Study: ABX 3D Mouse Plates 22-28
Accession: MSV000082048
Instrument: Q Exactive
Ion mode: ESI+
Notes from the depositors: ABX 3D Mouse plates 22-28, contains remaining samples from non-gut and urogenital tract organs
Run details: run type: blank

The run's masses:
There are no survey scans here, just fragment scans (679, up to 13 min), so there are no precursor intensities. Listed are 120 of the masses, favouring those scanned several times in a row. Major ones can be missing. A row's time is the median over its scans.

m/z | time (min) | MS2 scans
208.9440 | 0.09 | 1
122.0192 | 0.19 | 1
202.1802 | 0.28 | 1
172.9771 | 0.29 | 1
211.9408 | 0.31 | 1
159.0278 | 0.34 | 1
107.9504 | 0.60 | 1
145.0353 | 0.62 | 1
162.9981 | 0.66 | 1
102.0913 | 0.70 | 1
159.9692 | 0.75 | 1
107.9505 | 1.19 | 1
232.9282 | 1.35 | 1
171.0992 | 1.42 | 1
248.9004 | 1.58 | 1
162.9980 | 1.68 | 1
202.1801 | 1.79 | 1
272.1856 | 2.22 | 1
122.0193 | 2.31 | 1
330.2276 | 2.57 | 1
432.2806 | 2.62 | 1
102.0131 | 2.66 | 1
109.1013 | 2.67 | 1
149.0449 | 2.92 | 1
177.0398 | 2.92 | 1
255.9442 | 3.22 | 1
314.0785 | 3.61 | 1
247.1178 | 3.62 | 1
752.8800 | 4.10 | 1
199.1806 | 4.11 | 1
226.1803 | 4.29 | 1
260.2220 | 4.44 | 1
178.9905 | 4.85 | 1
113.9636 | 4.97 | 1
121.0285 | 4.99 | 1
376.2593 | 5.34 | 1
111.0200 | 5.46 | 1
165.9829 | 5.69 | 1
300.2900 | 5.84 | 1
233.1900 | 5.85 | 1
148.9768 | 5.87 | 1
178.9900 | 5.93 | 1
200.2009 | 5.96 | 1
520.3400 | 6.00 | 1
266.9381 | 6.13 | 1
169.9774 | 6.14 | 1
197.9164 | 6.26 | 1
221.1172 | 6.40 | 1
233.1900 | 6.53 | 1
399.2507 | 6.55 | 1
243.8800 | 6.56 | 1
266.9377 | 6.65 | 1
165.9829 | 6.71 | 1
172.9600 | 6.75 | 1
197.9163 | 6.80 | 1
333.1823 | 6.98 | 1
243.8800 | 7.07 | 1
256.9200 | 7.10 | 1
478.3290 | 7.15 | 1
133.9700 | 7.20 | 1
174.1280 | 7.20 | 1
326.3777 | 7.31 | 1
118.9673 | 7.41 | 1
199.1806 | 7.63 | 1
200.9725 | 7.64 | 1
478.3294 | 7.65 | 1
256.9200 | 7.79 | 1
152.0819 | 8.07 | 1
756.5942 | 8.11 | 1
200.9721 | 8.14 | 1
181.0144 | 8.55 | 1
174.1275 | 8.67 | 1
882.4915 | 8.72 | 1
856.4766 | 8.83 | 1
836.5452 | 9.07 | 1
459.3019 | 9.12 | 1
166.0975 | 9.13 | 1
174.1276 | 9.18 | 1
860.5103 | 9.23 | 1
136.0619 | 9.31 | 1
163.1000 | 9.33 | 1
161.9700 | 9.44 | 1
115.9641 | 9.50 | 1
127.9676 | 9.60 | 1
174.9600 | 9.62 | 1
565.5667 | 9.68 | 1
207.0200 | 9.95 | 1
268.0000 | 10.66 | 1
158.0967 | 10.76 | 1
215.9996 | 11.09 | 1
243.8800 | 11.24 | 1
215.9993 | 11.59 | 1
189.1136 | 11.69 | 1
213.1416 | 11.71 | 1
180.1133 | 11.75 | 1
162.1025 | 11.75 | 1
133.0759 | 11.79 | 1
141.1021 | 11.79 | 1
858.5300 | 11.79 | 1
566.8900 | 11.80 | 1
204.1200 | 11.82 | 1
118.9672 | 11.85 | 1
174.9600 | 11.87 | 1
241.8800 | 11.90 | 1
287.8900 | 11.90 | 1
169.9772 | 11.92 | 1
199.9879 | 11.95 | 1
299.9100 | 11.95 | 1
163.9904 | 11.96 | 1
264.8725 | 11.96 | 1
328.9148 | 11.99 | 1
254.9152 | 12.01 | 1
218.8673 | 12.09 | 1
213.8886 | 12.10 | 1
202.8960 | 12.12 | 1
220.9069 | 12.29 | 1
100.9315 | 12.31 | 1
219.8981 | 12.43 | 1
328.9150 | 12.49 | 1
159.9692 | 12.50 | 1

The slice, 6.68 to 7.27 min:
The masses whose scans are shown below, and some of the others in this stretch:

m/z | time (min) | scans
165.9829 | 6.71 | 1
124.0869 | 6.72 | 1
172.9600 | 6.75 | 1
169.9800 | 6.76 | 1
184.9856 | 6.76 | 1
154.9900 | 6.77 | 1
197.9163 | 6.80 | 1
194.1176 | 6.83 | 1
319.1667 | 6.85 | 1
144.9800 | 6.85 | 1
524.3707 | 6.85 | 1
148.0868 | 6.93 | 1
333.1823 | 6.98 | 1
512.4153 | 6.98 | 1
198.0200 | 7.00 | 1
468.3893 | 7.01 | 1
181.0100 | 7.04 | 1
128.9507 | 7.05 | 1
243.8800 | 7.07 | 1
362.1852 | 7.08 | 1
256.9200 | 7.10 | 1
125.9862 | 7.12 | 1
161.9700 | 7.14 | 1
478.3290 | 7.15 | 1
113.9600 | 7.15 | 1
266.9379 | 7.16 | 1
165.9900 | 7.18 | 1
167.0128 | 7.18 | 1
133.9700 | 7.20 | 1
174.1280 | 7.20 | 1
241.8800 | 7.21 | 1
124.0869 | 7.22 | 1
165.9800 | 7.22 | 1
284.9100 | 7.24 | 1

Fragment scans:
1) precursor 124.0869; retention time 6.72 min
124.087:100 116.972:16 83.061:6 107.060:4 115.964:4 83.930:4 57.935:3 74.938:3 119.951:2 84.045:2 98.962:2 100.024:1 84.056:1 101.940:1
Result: Composition C6H10N3+; not identified further. This scan alone may not settle the call.

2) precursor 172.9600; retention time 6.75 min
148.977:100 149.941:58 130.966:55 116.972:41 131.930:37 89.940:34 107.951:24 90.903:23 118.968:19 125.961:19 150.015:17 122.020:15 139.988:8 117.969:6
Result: Reads as inorganic or metal-containing ion.

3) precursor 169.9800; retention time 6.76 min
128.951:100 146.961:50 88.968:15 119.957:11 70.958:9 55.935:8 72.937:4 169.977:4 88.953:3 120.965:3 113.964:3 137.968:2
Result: Reads as inorganic or metal-containing ion.

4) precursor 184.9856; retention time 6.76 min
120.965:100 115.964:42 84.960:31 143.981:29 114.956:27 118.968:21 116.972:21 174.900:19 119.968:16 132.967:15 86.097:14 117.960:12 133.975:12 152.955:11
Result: Reads as inorganic or metal-containing ion.

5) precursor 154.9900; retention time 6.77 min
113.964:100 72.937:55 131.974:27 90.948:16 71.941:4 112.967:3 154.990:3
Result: Reads as inorganic or metal-containing ion.

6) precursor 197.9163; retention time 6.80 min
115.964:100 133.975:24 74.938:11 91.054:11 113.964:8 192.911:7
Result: Reads as inorganic or metal-containing ion.

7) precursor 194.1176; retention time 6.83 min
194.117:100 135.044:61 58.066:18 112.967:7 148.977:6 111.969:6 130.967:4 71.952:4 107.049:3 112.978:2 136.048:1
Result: Tentatively (4-carboxyphenyl)methyl-trimethylazanium, C[N+](C)(C)Cc1ccc(C(=O)O)cc1 (C11H16NO2, [M]+).
Peak formulas, by exact mass:
- 194.117 precursor
- 135.044 C8H7O2+ loss of C3H9N
- 107.049 C7H7O+ loss of C4H9NO
- 58.066 C3H8N+
Structure candidates for C11H16NO2 [M]+, most likely first:
- (4-carboxyphenyl)methyl-trimethylazanium, C[N+](C)(C)Cc1ccc(C(=O)O)cc1 (0.53)
- other (0.47)

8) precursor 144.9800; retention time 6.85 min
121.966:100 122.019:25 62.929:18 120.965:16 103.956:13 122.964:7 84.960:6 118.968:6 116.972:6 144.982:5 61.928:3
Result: Reads as inorganic or metal-containing ion.

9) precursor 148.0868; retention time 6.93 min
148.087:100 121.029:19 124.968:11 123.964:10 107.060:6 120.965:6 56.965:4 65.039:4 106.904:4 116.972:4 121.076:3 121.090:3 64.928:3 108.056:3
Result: Ion formula probably C8H10N3+.

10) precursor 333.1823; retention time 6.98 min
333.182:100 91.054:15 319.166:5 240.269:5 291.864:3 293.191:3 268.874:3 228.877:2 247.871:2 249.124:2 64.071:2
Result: [M+Na]+ of C21H26O2; a weak lead is Cannabinol, CCCCCc1cc(O)c2c(c1)OC(C)(C)c1ccc(C)cc1-2 or something close to it.
Peak formulas, by exact mass:
- 333.182 precursor
- 319.166 C20H24NaO2+ loss of CH2
- 293.191 C21H25O+ loss of HNaO
- 249.124 C16H18NaO+ loss of C5H8O
- 91.054 C7H7+
Structure candidates for C21H26O2 [M+Na]+, most likely first:
- Cannabinol, CCCCCc1cc(O)c2c(c1)OC(C)(C)c1ccc(C)cc1-2 (0.48)
- other (0.52)

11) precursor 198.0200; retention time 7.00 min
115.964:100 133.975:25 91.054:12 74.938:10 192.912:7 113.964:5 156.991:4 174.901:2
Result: Reads as inorganic or metal-containing ion.

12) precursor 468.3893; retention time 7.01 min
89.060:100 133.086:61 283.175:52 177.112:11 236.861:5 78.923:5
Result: Likely formula C24H50O7 ([M+NH4]+, ion C24H54NO7+). Likely class: Organooxygen compounds.
Peak formulas, by exact mass:
- 283.175 C12H27O7+
Structure candidates for C24H50O7 [M+NH4]+, most likely first:
- Hexaethylene glycol monododecyl ether, CCCCCCCCCCCCOCCOCCOCCOCCOCCOCCO (0.15)
- CCCCCCCCCCC(C)OCCOCCOCCOCCOCCOCCO (in silico) (0.05)
- CCCCCCCC(CCCC)OCCOCCOCCOCCOCCOCCO (0.04)
- other (0.76)

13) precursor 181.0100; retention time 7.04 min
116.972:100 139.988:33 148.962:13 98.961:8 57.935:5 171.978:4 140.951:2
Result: Reads as inorganic or metal-containing ion.

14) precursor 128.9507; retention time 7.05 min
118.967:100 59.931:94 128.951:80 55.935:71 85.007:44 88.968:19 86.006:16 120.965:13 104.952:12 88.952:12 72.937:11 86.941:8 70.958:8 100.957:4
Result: Reads as inorganic or metal-containing ion.

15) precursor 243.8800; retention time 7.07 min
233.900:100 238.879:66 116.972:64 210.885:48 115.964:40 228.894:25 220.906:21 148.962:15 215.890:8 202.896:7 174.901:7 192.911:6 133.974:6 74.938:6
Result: Reads as inorganic or metal-containing ion.

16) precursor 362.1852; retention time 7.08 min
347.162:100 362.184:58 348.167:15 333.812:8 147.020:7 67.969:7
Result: Ion formula probably C22H24N3O2+.
Peak formulas, by exact mass:
- 362.184 precursor
- 347.162 C21H21N3O2+•
Structure candidates for C22H23N3O2 [M+H]+, most likely first:
- COc1ccc(-c2cc(-c3ccccc3)nc(N3CCCC3)n2)cc1OC (0.14)
- other (0.86)

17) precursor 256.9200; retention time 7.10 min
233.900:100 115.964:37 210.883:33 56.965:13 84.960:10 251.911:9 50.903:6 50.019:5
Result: Reads as inorganic or metal-containing ion. This scan alone may not settle the call.

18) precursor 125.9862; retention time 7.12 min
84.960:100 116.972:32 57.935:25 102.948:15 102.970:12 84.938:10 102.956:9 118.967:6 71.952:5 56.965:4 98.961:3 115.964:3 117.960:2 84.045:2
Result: Reads as inorganic or metal-containing ion.

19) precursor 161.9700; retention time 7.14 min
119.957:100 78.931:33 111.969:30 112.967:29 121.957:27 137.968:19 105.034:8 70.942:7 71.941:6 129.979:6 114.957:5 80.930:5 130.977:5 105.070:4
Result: Reads as inorganic or metal-containing ion.

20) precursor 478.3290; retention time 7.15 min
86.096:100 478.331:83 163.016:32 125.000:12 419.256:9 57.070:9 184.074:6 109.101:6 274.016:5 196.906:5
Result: Likely the lipid LPC 16:0 (C24H50NO7P, [M+H-H2O]+).
Peak formulas, by exact mass:
- 478.331 precursor
- 419.256 C21H40O6P+ loss of C3H9N
- 184.074 C5H15NO4P+
- 163.016 C5H8O4P+
- 125.000 C2H6O4P+
- 109.101 C8H13+
- 86.096 C5H12N+
- 57.070 C4H9+

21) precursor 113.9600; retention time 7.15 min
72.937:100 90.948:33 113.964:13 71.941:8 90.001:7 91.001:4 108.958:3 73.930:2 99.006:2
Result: Reads as inorganic or metal-containing ion.

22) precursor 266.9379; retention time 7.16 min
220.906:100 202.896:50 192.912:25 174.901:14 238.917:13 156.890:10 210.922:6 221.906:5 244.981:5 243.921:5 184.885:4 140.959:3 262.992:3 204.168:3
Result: Reads as inorganic or metal-containing ion.

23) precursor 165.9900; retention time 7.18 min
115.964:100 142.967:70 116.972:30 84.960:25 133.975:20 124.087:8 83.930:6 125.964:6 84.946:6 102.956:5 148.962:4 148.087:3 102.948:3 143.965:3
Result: Reads as inorganic or metal-containing ion.

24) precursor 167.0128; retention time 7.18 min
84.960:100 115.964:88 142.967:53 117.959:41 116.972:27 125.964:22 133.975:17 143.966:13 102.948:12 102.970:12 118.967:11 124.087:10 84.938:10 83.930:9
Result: Reads as inorganic or metal-containing ion.

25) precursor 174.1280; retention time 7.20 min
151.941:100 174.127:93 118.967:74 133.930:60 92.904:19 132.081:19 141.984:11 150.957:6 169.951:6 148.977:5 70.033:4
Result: Ion formula probably C12H16N+. This scan alone may not settle the call. Some main peaks are unassigned, so the spectrum may be mixed.

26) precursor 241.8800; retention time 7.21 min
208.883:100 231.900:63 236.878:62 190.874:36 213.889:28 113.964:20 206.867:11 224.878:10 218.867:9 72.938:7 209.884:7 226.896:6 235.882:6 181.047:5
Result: Reads as inorganic or metal-containing ion.

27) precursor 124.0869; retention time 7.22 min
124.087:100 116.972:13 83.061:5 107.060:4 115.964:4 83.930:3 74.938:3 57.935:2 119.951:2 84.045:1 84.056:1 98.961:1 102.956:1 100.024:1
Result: Composition C6H10N3+; not identified further.

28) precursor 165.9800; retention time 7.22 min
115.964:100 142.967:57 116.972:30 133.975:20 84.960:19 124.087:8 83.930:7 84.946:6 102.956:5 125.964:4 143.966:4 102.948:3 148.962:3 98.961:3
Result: Reads as inorganic or metal-containing ion.

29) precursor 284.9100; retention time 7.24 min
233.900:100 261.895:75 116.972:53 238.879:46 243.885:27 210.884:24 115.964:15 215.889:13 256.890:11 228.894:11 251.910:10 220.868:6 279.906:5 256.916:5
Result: Reads as inorganic or metal-containing ion.

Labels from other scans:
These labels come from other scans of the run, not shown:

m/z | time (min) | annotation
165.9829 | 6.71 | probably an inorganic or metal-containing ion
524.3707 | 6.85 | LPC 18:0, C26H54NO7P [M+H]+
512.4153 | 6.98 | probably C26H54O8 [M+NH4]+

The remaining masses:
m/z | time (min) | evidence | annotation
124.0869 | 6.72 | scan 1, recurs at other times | probably C6H10N3+ (perhaps background, or a peak's tail)
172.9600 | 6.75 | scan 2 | probably an inorganic or metal-containing ion
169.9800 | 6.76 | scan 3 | probably an inorganic or metal-containing ion
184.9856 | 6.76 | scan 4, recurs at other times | probably an inorganic or metal-containing ion (perhaps background, or a peak's tail)
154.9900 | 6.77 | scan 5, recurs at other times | probably an inorganic or metal-containing ion (perhaps background, or a peak's tail)
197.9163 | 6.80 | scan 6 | probably an inorganic or metal-containing ion
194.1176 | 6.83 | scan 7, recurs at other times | tentatively (4-carboxyphenyl)methyl-trimethylazanium, C11H16NO2 [M]+, usually a lab contaminant (perhaps background, or a peak's tail)
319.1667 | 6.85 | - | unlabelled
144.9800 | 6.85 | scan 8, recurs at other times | probably an inorganic or metal-containing ion (perhaps background, or a peak's tail)
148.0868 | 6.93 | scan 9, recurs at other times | tentatively C8H10N3+ (perhaps background, or a peak's tail)
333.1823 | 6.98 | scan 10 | tentatively Cannabinol or an isomer, C21H26O2 [M+Na]+
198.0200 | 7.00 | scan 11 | probably an inorganic or metal-containing ion
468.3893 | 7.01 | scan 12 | probably C24H50O7 [M+NH4]+
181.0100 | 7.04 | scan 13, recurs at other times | probably an inorganic or metal-containing ion (perhaps background, or a peak's tail)
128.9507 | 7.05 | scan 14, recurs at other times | probably an inorganic or metal-containing ion (perhaps background, or a peak's tail)
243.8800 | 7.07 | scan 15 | probably an inorganic or metal-containing ion
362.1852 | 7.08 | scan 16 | tentatively C22H24N3O2+
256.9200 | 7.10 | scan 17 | probably an inorganic or metal-containing ion
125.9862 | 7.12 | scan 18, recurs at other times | probably an inorganic or metal-containing ion (perhaps background, or a peak's tail)
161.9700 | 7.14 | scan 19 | probably an inorganic or metal-containing ion
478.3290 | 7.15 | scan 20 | likely LPC 16:0, C24H50NO7P [M+H-H2O]+
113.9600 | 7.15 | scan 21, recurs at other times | probably an inorganic or metal-containing ion (perhaps background, or a peak's tail)
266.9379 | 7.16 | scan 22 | probably an inorganic or metal-containing ion
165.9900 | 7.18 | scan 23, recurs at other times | probably an inorganic or metal-containing ion (perhaps background, or a peak's tail)
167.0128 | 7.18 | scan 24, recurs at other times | probably an inorganic or metal-containing ion (perhaps background, or a peak's tail)
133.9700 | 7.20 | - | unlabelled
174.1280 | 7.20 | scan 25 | tentatively C12H16N+ (the spectrum may be mixed)
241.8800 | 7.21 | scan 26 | probably an inorganic or metal-containing ion
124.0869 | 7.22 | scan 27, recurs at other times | probably C6H10N3+ (perhaps background, or a peak's tail)
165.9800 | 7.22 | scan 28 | probably an inorganic or metal-containing ion
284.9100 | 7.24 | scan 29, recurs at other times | probably an inorganic or metal-containing ion (perhaps background, or a peak's tail)